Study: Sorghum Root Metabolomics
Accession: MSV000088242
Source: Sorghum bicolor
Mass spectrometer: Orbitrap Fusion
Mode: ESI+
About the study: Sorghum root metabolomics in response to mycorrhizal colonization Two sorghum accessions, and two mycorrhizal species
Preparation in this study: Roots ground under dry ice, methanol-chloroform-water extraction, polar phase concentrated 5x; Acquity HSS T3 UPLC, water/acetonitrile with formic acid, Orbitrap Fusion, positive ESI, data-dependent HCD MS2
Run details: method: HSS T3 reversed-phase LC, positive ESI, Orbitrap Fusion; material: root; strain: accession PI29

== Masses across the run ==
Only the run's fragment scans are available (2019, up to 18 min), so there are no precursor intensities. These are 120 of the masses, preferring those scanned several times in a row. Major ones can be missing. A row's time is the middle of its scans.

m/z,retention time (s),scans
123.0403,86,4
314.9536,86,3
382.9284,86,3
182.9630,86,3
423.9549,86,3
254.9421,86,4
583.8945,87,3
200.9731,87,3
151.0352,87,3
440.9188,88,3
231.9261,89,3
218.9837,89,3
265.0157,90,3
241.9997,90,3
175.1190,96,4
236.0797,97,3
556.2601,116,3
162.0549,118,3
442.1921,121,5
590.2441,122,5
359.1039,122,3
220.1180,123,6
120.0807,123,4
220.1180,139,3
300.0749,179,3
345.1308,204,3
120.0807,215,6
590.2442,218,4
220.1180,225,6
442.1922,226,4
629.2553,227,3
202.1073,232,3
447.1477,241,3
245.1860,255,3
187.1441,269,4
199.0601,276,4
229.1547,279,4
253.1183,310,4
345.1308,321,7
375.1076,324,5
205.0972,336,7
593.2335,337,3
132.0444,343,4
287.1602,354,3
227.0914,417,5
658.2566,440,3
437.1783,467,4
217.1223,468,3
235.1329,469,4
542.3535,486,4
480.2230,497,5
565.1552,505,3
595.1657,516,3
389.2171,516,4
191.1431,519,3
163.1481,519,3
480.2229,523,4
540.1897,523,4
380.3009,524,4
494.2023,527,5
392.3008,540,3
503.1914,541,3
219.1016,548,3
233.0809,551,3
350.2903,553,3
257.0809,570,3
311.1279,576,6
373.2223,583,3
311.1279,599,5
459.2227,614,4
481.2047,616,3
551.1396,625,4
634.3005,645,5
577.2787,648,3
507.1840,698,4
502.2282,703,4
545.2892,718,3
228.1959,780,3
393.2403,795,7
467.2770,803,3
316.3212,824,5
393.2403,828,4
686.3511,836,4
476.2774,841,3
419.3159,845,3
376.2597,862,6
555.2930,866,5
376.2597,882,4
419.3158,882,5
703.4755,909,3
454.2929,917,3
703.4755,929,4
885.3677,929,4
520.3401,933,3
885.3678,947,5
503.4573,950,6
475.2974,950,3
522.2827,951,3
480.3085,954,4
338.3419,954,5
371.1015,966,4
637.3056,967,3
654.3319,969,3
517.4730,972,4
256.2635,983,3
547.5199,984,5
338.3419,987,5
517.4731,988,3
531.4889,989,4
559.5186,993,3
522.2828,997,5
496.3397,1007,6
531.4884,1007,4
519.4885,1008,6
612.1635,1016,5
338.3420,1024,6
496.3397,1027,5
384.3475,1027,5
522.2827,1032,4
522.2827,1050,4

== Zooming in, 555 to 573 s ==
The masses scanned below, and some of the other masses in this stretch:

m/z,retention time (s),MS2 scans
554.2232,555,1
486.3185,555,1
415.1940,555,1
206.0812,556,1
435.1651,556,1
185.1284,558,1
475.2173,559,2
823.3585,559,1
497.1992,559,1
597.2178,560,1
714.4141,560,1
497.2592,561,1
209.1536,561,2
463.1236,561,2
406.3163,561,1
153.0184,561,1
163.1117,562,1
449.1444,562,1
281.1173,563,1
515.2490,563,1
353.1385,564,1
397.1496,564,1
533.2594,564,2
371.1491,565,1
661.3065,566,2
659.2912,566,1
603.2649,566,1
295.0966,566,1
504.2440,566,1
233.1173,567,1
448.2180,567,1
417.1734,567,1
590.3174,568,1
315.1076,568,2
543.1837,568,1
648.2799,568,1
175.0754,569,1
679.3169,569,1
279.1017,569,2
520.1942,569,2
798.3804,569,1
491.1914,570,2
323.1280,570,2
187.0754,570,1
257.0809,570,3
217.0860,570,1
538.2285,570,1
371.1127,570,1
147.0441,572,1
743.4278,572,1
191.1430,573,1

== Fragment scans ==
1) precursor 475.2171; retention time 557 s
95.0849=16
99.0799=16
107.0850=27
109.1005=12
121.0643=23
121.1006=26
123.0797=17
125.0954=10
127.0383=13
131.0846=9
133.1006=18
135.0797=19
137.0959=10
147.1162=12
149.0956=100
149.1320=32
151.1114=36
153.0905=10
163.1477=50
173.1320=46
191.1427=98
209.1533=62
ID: Ion C22H35O11+, likely [M+H]+ of C22H34O11; structure open.
Assigned peaks: 209.1533 C13H21O2+; 191.1427 C13H19O+; 173.1320 C13H17+; 163.1477 C12H19+; 153.0905 C9H13O2+; 151.1114 C10H15O+; 149.1320 C11H17+; 149.0956 C10H13O+; 147.1162 C11H15+; 137.0959 C9H13O+; 135.0797 C9H11O+; 133.1006 C10H13+; 131.0846 C10H11+; 127.0383 C6H7O3+; 125.0954 C8H13O+; 123.0797 C8H11O+; 121.1006 C9H13+; 121.0643 C8H9O+; 109.1005 C8H13+; 107.0850 C8H11+; 99.0799 C6H11O+; 95.0849 C7H11+

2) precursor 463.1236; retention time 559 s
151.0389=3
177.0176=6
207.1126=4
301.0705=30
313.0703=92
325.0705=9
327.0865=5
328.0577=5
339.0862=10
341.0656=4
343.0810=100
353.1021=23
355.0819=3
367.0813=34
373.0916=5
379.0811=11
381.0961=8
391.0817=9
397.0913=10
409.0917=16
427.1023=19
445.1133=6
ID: Ion formula C22H23O11+; adduct and structure open.

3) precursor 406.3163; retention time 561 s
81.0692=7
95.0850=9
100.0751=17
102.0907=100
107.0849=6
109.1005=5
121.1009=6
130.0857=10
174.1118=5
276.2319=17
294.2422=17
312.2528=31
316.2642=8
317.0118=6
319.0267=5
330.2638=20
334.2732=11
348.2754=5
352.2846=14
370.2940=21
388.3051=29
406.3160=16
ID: Ion C21H44NO6+, likely [M+H]+ of C21H43NO6; structure open.
Assigned peaks: 406.3160 precursor; 388.3051 C21H42NO5+ loss of H2O; 370.2940 C21H40NO4+ loss of 2 H2O; 334.2732 C21H36NO2+; 312.2528 C18H34NO3+; 294.2422 C18H32NO2+; 276.2319 C18H30NO+; 174.1118 C8H16NO3+; 130.0857 C6H12NO2+; 121.1009 C9H13+; 109.1005 C8H13+; 107.0849 C8H11+; 102.0907 C5H12NO+; 100.0751 C5H10NO+; 95.0850 C7H11+; 81.0692 C6H9+

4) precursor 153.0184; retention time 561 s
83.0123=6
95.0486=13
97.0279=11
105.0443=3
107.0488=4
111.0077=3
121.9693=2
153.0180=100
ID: Ion formula probably C7H5O4+. Possibly formed in the source.

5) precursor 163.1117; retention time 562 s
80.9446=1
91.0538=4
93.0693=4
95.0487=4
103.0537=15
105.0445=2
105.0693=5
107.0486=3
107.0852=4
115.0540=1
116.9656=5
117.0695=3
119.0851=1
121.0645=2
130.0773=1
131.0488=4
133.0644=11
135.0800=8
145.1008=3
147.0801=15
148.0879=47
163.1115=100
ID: Ion formula C11H15O+; adduct and structure open.
Assigned peaks: 163.1115 precursor; 148.0879 C10H12O+•; 147.0801 C10H11O+ loss of CH4; 145.1008 C11H13+ loss of H2O; 135.0800 C9H11O+ loss of C2H4; 133.0644 C9H9O+ loss of C2H6; 117.0695 C9H9+ loss of C2H6O; 107.0852 C8H11+ loss of C3H4O; 107.0486 C7H7O+ loss of C4H8; 105.0693 C8H9+ loss of C3H6O; 103.0537 C8H7+ loss of C3H8O; 95.0487 C6H7O+ loss of C5H8; 93.0693 C7H9+ loss of C4H6O; 91.0538 C7H7+ loss of C4H8O

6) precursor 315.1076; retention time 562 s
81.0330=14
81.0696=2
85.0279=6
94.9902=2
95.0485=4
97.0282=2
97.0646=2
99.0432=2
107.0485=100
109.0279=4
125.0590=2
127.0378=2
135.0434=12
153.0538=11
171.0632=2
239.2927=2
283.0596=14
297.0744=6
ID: Ion C14H19O8+, likely [M+H]+ of C14H18O8; structure open.
Assigned peaks: 153.0538 C8H9O3+ loss of C6H10O5; 135.0434 C8H7O2+ loss of C6H12O6; 107.0485 C7H7O+; 85.0279 C4H5O2+; 81.0330 C5H5O+

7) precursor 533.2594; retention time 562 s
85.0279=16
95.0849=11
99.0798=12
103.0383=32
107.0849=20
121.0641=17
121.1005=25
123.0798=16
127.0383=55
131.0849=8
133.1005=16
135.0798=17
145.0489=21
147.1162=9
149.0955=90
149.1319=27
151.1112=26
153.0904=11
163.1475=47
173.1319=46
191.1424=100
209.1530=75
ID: Ion formula C25H41O12+; adduct and structure open.
Assigned peaks: 209.1530 C13H21O2+; 191.1424 C13H19O+; 173.1319 C13H17+; 163.1475 C12H19+; 153.0904 C9H13O2+; 151.1112 C10H15O+; 149.1319 C11H17+; 149.0955 C10H13O+; 147.1162 C11H15+; 145.0489 C6H9O4+; 135.0798 C9H11O+; 133.1005 C10H13+; 131.0849 C10H11+; 127.0383 C6H7O3+; 123.0798 C8H11O+; 121.1005 C9H13+; 121.0641 C8H9O+; 107.0849 C8H11+; 103.0383 C4H7O3+; 99.0798 C6H11O+; 95.0849 C7H11+; 85.0279 C4H5O2+

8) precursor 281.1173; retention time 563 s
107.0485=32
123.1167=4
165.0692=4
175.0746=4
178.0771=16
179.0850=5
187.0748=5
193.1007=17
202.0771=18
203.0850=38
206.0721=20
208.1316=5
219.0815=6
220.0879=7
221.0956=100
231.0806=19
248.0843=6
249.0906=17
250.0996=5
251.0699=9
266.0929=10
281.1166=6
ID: Ion formula C18H17O3+; adduct and structure open.
Assigned peaks: 281.1166 precursor; 266.0929 C17H14O3+•; 251.0699 C16H11O3+ loss of C2H6; 249.0906 C17H13O2+ loss of CH4O; 221.0956 C16H13O+ loss of C2H4O2; 206.0721 C15H10O+•; 203.0850 C16H11+ loss of C2H6O3; 202.0771 C16H10+•; 193.1007 C15H13+ loss of C3H4O3; 187.0748 C12H11O2+ loss of C6H6O; 179.0850 C14H11+ loss of C4H6O3; 178.0771 C14H10+•; 107.0485 C7H7O+ loss of C11H10O2

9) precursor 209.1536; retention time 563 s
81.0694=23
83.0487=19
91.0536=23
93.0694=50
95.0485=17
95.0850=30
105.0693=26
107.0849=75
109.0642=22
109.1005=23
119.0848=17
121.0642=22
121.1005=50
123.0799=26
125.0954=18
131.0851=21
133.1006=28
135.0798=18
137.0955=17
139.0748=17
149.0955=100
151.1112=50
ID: Ion formula C13H21O2+; adduct and structure open. Possibly formed in the source.
Assigned peaks: 151.1112 C10H15O+ loss of C3H6O; 149.0955 C10H13O+ loss of C3H8O; 139.0748 C8H11O2+ loss of C5H10; 137.0955 C9H13O+ loss of C4H8O; 135.0798 C9H11O+ loss of C4H10O; 133.1006 C10H13+ loss of C3H8O2; 131.0851 C10H11+; 125.0954 C8H13O+ loss of C5H8O; 123.0799 C8H11O+ loss of C5H10O; 121.1005 C9H13+ loss of C4H8O2; 121.0642 C8H9O+ loss of C5H12O; 119.0848 C9H11+ loss of C4H10O2; 109.1005 C8H13+ loss of C5H8O2; 109.0642 C7H9O+ loss of C6H12O; 107.0849 C8H11+ loss of C5H10O2; 105.0693 C8H9+ loss of C5H12O2; 95.0850 C7H11+ loss of C6H10O2; 95.0485 C6H7O+ loss of C7H14O; 93.0694 C7H9+ loss of C6H12O2; 91.0536 C7H7+ loss of C6H14O2; 83.0487 C5H7O+ loss of C8H14O; 81.0694 C6H9+ loss of C7H12O2

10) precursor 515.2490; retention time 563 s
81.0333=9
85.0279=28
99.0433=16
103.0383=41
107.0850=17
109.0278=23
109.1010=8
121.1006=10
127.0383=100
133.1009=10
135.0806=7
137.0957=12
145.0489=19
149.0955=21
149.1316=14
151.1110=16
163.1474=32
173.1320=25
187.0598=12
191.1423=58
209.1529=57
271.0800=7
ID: Ion formula C25H39O11+; adduct and structure open.
Assigned peaks: 271.0800 C12H15O7+; 209.1529 C13H21O2+; 191.1423 C13H19O+; 187.0598 C8H11O5+; 173.1320 C13H17+; 163.1474 C12H19+; 151.1110 C10H15O+; 149.1316 C11H17+; 149.0955 C10H13O+; 145.0489 C6H9O4+; 137.0957 C9H13O+; 135.0806 C9H11O+; 133.1009 C10H13+; 127.0383 C6H7O3+; 121.1006 C9H13+; 109.1010 C8H13+; 109.0278 C6H5O2+; 107.0850 C8H11+; 103.0383 C4H7O3+; 99.0433 C5H7O2+; 85.0279 C4H5O2+; 81.0333 C5H5O+

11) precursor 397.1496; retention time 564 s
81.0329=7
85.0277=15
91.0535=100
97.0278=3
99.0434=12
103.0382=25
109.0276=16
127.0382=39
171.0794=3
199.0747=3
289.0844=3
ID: Ion formula C19H25O9+; adduct and structure open.
Assigned peaks: 127.0382 C6H7O3+; 109.0276 C6H5O2+; 103.0382 C4H7O3+; 99.0434 C5H7O2+; 91.0535 C7H7+; 85.0277 C4H5O2+; 81.0329 C5H5O+

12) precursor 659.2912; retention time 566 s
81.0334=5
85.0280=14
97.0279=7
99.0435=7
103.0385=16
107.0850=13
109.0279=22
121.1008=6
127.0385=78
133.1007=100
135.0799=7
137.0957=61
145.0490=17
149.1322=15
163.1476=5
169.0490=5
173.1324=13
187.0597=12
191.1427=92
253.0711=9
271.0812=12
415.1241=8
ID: Ion C31H47O15+, likely [M+H]+ of C31H46O15; structure open.
Assigned peaks: 191.1427 C13H19O+; 187.0597 C8H11O5+; 173.1324 C13H17+; 169.0490 C8H9O4+; 163.1476 C12H19+; 149.1322 C11H17+; 145.0490 C6H9O4+; 137.0957 C9H13O+; 135.0799 C9H11O+; 133.1007 C10H13+; 127.0385 C6H7O3+; 121.1008 C9H13+; 109.0279 C6H5O2+; 107.0850 C8H11+; 103.0385 C4H7O3+; 99.0435 C5H7O2+; 97.0279 C5H5O2+; 85.0280 C4H5O2+; 81.0334 C5H5O+

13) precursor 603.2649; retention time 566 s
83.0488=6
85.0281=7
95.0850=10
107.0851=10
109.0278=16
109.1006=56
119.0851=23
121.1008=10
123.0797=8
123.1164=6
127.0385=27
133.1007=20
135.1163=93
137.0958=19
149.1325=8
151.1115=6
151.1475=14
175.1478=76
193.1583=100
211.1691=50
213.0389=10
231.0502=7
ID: Ion formula C28H43O14+; adduct and structure open.
Assigned peaks: 213.0389 C9H9O6+; 211.1691 C13H23O2+; 193.1583 C13H21O+; 175.1478 C13H19+; 151.1475 C11H19+; 151.1115 C10H15O+; 149.1325 C11H17+; 137.0958 C9H13O+; 135.1163 C10H15+; 133.1007 C10H13+; 127.0385 C6H7O3+; 123.1164 C9H15+; 123.0797 C8H11O+; 121.1008 C9H13+; 119.0851 C9H11+; 109.1006 C8H13+; 109.0278 C6H5O2+; 107.0851 C8H11+; 95.0850 C7H11+; 85.0281 C4H5O2+; 83.0488 C5H7O+

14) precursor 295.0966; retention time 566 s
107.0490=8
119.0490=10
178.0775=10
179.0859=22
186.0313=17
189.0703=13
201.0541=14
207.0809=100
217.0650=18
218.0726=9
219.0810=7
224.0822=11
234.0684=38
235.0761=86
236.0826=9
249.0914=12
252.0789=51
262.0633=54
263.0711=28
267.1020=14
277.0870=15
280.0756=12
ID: Ion formula C18H15O4+; adduct and structure open. A better scan would help confirm this.

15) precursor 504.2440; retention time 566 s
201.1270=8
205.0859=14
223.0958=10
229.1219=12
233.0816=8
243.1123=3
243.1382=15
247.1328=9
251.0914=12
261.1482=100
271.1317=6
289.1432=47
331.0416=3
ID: Ion C23H38NO11+, likely [M+NH4]+ of C23H34O11; structure open.
Assigned peaks: 271.1317 C17H19O3+; 261.1482 C16H21O3+; 247.1328 C15H19O3+; 229.1219 C15H17O2+; 223.0958 C12H15O4+; 205.0859 C12H13O3+; 201.1270 C14H17O+

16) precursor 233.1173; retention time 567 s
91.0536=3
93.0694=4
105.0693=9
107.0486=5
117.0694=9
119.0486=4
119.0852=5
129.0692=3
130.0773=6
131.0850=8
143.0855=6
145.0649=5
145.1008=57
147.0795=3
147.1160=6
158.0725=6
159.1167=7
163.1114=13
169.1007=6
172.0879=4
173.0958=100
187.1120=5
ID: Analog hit: Leucodin | CC1=CC(=O)C2=C(C)CCC3C(C)C(=O)OC3C12 | [M+H]+ | delta -14.0157 | -CH2. Likely C14H16O3, observed as [M+H]+. The link is tentative.
Assigned peaks: 173.0958 C12H13O+ loss of C2H4O2; 169.1007 C13H13+ loss of CH2O2 + H2O; 163.1114 C11H15O+ loss of C3H2O2; 147.1160 C11H15+ loss of C3H2O3; 147.0795 C10H11O+ loss of C4H6O2; 145.1008 C11H13+ loss of C3H4O3; 143.0855 C11H11+ loss of C3H6O3; 131.0850 C10H11+ loss of C4H6O3; 129.0692 C10H9+ loss of C4H8O3; 119.0852 C9H11+ loss of C5H6O3; 119.0486 C8H7O+ loss of C6H10O2; 117.0694 C9H9+ loss of C5H8O3; 107.0486 C7H7O+ loss of C7H10O2; 105.0693 C8H9+ loss of C6H8O3; 93.0694 C7H9+ loss of C7H8O3; 91.0536 C7H7+ loss of C7H10O3

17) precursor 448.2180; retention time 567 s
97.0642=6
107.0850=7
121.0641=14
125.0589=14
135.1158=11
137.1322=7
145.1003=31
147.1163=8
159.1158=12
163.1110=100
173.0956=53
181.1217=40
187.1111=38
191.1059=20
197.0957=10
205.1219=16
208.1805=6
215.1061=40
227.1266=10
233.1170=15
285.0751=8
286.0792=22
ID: Ion C20H34NO10+, likely [M+NH4]+ of C20H30O10; structure open.
Assigned peaks: 233.1170 C14H17O3+; 227.1266 C12H19O4+; 215.1061 C14H15O2+; 205.1219 C13H17O2+; 197.0957 C14H13O+; 191.1059 C12H15O2+; 187.1111 C13H15O+; 181.1217 C11H17O2+; 173.0956 C12H13O+; 163.1110 C11H15O+; 159.1158 C12H15+; 147.1163 C11H15+; 145.1003 C11H13+; 137.1322 C10H17+; 135.1158 C10H15+; 125.0589 C7H9O2+; 121.0641 C8H9O+; 107.0850 C8H11+; 97.0642 C6H9O+
Possible structures for C20H30O10 [M+NH4]+ (probability): CC(C=CC(=O)O)=CC=CCC(OC1OC(CO)C(O)C(O)C1O)C(C)CC(=O)O, p=27%; CC(=O)OC(C)CC(CC(CC1CC(OC(C)=O)CC(=O)O1)OC(C)=O)OC(C)=O, p=16%; CC(=O)OCC(OC(C)=O)C(OC(C)=O)C1OC(C(=O)O)=C(CCCO)C(C)C1C, p=3%; none of these, p=54%

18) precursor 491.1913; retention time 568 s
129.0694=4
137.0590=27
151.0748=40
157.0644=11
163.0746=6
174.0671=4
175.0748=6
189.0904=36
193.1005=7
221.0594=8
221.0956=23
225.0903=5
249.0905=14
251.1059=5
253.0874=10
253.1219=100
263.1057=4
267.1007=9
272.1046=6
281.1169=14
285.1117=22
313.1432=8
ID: Ion formula probably C25H31O10+.
Assigned peaks: 285.1117 C17H17O4+; 281.1169 C18H17O3+; 267.1007 C17H15O3+; 263.1057 C18H15O2+; 253.1219 C17H17O2+; 251.1059 C17H15O2+; 249.0905 C17H13O2+; 225.0903 C15H13O2+; 221.0956 C16H13O+; 221.0594 C15H9O2+; 193.1005 C15H13+; 189.0904 C12H13O2+; 175.0748 C11H11O2+; 163.0746 C10H11O2+; 157.0644 C11H9O+; 151.0748 C9H11O2+; 137.0590 C8H9O2+; 129.0694 C10H9+

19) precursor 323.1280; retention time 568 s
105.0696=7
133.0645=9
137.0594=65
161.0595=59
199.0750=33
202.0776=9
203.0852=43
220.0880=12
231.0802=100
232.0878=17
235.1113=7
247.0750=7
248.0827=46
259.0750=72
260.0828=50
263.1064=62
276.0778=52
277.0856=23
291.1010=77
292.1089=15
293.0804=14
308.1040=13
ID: Ion formula C20H19O4+; adduct and structure open.
Assigned peaks: 293.0804 C18H13O4+ loss of C2H6; 292.1089 C19H16O3+•; 291.1010 C19H15O3+ loss of CH4O; 277.0856 C18H13O3+ loss of C2H6O; 276.0778 C18H12O3+•; 263.1064 C18H15O2+ loss of C2H4O2; 260.0828 C18H12O2+•; 259.0750 C18H11O2+; 248.0827 C17H12O2+•; 247.0750 C17H11O2+ loss of C3H8O2; 235.1113 C17H15O+ loss of C3H4O3; 232.0878 C17H12O+•; 231.0802 C17H11O+ loss of C3H8O3; 220.0880 C16H12O+•; 203.0852 C16H11+ loss of C4H8O4; 199.0750 C13H11O2+ loss of C7H8O2; 161.0595 C10H9O2+ loss of C10H10O2; 137.0594 C8H9O2+ loss of C12H10O2; 133.0645 C9H9O+ loss of C11H10O3; 105.0696 C8H9+

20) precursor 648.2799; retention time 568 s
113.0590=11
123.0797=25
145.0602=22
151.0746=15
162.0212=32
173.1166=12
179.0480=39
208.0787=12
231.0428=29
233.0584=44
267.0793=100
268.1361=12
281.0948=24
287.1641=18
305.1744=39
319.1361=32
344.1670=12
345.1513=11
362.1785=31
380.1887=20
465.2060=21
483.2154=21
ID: Small ions: 173.1166 C9H17O3+, 151.0746 C9H11O2+, 145.0602 C5H9N2O3+, 123.0797 C8H11O+, 113.0590 C6H9O2+.

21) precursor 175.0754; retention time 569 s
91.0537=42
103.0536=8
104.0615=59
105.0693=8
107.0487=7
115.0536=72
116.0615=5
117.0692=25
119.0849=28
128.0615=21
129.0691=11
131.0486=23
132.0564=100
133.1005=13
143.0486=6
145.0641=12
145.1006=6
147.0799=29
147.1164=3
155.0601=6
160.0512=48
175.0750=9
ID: Ion formula C11H11O2+; adduct and structure open.
Assigned peaks: 175.0750 precursor; 160.0512 C10H8O2+•; 147.0799 C10H11O+ loss of CO; 145.0641 C10H9O+ loss of CH2O; 143.0486 C10H7O+ loss of CH4O; 132.0564 C9H8O+•; 131.0486 C9H7O+ loss of C2H4O; 129.0691 C10H9+ loss of CH2O2; 128.0615 C10H8+•; 119.0849 C9H11+ loss of C2O2; 117.0692 C9H9+ loss of C2H2O2; 115.0536 C9H7+ loss of C2H4O2; 107.0487 C7H7O+ loss of C4H4O; 105.0693 C8H9+ loss of C3H2O2; 104.0615 C8H8+•; 103.0536 C8H7+ loss of C3H4O2; 91.0537 C7H7+ loss of C4H4O2

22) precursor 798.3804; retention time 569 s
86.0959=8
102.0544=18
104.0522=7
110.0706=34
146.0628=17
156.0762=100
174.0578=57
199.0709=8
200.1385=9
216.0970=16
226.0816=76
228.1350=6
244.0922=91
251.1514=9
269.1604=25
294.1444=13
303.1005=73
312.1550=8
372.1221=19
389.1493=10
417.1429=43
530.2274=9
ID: Small ions: 156.0762 C6H10N3O2+, 110.0706 C5H8N3+, 102.0544 C4H8NO2+, 86.0959 C5H12N+. Often a marker: 110.0706 (histidine immonium); isomers are possible.

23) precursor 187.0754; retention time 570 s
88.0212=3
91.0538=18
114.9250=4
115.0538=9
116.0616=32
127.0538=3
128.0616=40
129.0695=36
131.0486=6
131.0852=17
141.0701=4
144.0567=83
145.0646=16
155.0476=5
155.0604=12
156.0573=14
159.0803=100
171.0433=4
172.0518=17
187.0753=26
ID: Ion formula C12H11O2+; adduct and structure open.
Assigned peaks: 187.0753 precursor; 172.0518 C11H8O2+•; 171.0433 C11H7O2+ loss of CH4; 159.0803 C11H11O+ loss of CO; 155.0476 C11H7O+ loss of CH4O; 145.0646 C10H9O+ loss of C2H2O; 144.0567 C10H8O+•; 131.0852 C10H11+ loss of C2O2; 131.0486 C9H7O+ loss of C3H4O; 129.0695 C10H9+ loss of C2H2O2; 128.0616 C10H8+•; 116.0616 C9H8+•; 115.0538 C9H7+ loss of C3H4O2; 91.0538 C7H7+ loss of C5H4O2

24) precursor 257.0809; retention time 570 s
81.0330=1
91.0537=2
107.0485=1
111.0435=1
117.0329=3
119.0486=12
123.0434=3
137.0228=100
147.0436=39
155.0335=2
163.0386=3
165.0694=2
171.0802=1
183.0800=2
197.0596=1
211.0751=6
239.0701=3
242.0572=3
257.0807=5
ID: Ion formula C15H13O4+; adduct and structure open. Likely class: Linear 1,3-diarylpropanoids.
Assigned peaks: 257.0807 precursor; 211.0751 C14H11O2+ loss of CH2O2; 147.0436 C9H7O2+ loss of C6H6O2; 137.0228 C7H5O3+ loss of C8H8O; 119.0486 C8H7O+ loss of C7H6O3

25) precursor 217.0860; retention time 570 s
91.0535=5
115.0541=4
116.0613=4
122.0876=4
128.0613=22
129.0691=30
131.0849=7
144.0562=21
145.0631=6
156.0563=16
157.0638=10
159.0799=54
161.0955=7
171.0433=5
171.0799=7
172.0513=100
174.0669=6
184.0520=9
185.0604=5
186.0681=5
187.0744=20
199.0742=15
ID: Ion formula C13H13O3+; adduct and structure open.
Assigned peaks: 199.0742 C13H11O2+ loss of H2O; 187.0744 C12H11O2+ loss of CH2O; 172.0513 C11H8O2+•; 171.0799 C12H11O+ loss of CH2O2; 171.0433 C11H7O2+ loss of C2H6O; 161.0955 C11H13O+ loss of C2O2; 159.0799 C11H11O+ loss of C2H2O2; 157.0638 C11H9O+ loss of C2H4O2; 156.0563 C11H8O+•; 144.0562 C10H8O+•; 131.0849 C10H11+ loss of C3H2O3; 129.0691 C10H9+ loss of C3H4O3; 128.0613 C10H8+•; 115.0541 C9H7+ loss of C4H6O3; 91.0535 C7H7+ loss of C6H6O3

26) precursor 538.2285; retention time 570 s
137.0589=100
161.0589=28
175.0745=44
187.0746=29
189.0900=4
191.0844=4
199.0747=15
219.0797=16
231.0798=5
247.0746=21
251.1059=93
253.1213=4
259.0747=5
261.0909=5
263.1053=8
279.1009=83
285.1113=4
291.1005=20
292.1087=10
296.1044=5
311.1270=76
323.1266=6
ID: Tentative: Dehydrodiconiferyl alcohol 4-O-beta-D-glucopyranoside (C26H32O11, [M+NH4]+), COc1cc(C2Oc3c(OC)cc(C=CCO)cc3C2CO)ccc1OC1OC(CO)C(O)C(O)C1O, or a close isomer. Belongs to Phenylpropanoids and polyketides > 2-arylbenzofuran flavonoids.
Assigned peaks: 311.1270 C19H19O4+; 292.1087 C19H16O3+•; 291.1005 C19H15O3+; 279.1009 C18H15O3+; 261.0909 C18H13O2+; 259.0747 C18H11O2+; 251.1059 C17H15O2+; 247.0746 C17H11O2+; 231.0798 C17H11O+; 219.0797 C16H11O+; 199.0747 C13H11O2+; 191.0844 C15H11+; 187.0746 C12H11O2+; 175.0745 C11H11O2+; 161.0589 C10H9O2+; 137.0589 C8H9O2+

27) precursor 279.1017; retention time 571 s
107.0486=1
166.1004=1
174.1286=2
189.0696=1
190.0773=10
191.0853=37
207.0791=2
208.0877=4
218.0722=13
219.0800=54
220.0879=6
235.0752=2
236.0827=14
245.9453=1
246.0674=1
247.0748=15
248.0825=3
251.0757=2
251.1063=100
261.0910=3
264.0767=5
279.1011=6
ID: Ion formula C18H15O3+; adduct and structure open.
Assigned peaks: 279.1011 precursor; 251.1063 C17H15O2+ loss of CO; 247.0748 C17H11O2+ loss of CH4O; 236.0827 C16H12O2+•; 219.0800 C16H11O+ loss of C2H4O2; 218.0722 C16H10O+•; 191.0853 C15H11+ loss of C3H4O3

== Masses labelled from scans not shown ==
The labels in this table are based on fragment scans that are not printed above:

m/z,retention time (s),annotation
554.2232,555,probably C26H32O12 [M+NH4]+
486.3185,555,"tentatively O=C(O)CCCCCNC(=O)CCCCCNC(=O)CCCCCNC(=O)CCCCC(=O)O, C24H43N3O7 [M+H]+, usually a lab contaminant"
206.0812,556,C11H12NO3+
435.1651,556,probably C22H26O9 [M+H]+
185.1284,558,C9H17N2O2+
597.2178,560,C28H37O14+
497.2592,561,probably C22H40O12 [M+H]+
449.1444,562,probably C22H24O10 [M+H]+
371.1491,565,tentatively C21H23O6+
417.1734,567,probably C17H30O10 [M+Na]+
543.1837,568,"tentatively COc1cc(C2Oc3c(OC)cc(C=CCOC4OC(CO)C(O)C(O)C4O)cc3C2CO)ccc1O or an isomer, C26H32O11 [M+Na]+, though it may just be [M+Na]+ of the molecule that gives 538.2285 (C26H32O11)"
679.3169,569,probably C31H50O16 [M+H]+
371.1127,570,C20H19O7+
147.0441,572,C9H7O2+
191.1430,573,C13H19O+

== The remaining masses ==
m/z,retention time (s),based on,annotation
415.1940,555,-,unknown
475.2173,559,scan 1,probably C22H34O11 [M+H]+
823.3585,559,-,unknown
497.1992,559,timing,probably [M+Na]+ of the molecule that gives 475.2173 (C22H34O11)
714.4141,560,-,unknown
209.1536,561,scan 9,C13H21O2+
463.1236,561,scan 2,probably C22H23O11+
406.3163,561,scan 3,probably C21H43NO6 [M+H]+
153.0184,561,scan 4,tentatively C7H5O4+
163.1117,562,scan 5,C11H15O+
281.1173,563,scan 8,C18H17O3+
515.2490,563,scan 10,C25H39O11+
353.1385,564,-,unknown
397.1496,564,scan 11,C19H25O9+
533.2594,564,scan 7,C25H41O12+
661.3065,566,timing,probably [M+H-H2O]+ of the molecule that gives 679.3169 (C31H50O16)
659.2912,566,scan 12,probably C31H46O15 [M+H]+
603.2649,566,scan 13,C28H43O14+
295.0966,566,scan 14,probably C18H15O4+
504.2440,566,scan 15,probably C23H34O11 [M+NH4]+
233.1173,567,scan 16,probably C14H16O3 [M+H]+
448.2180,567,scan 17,probably C20H30O10 [M+NH4]+
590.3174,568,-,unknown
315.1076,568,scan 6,probably C14H18O8 [M+H]+
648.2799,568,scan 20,unknown
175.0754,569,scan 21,C11H11O2+
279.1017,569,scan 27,C18H15O3+
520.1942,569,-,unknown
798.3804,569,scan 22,unknown
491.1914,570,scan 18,tentatively C25H31O10+
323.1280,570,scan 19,C20H19O4+
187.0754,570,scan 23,C12H11O2+
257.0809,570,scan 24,C15H13O4+
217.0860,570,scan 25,C13H13O3+
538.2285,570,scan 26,"tentatively Dehydrodiconiferyl alcohol 4-O-beta-D-glucopyranoside or an isomer, C26H32O11 [M+NH4]+"
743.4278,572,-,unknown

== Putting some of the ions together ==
- At 559 s, 2 masses probably come from one molecule, C22H34O11: 475.2173 [M+H]+ and 497.1992 [M+Na]+.
- At 569 s, 2 masses probably come from one molecule, C31H50O16: 679.3169 [M+H]+ and 661.3065 [M+H-H2O]+.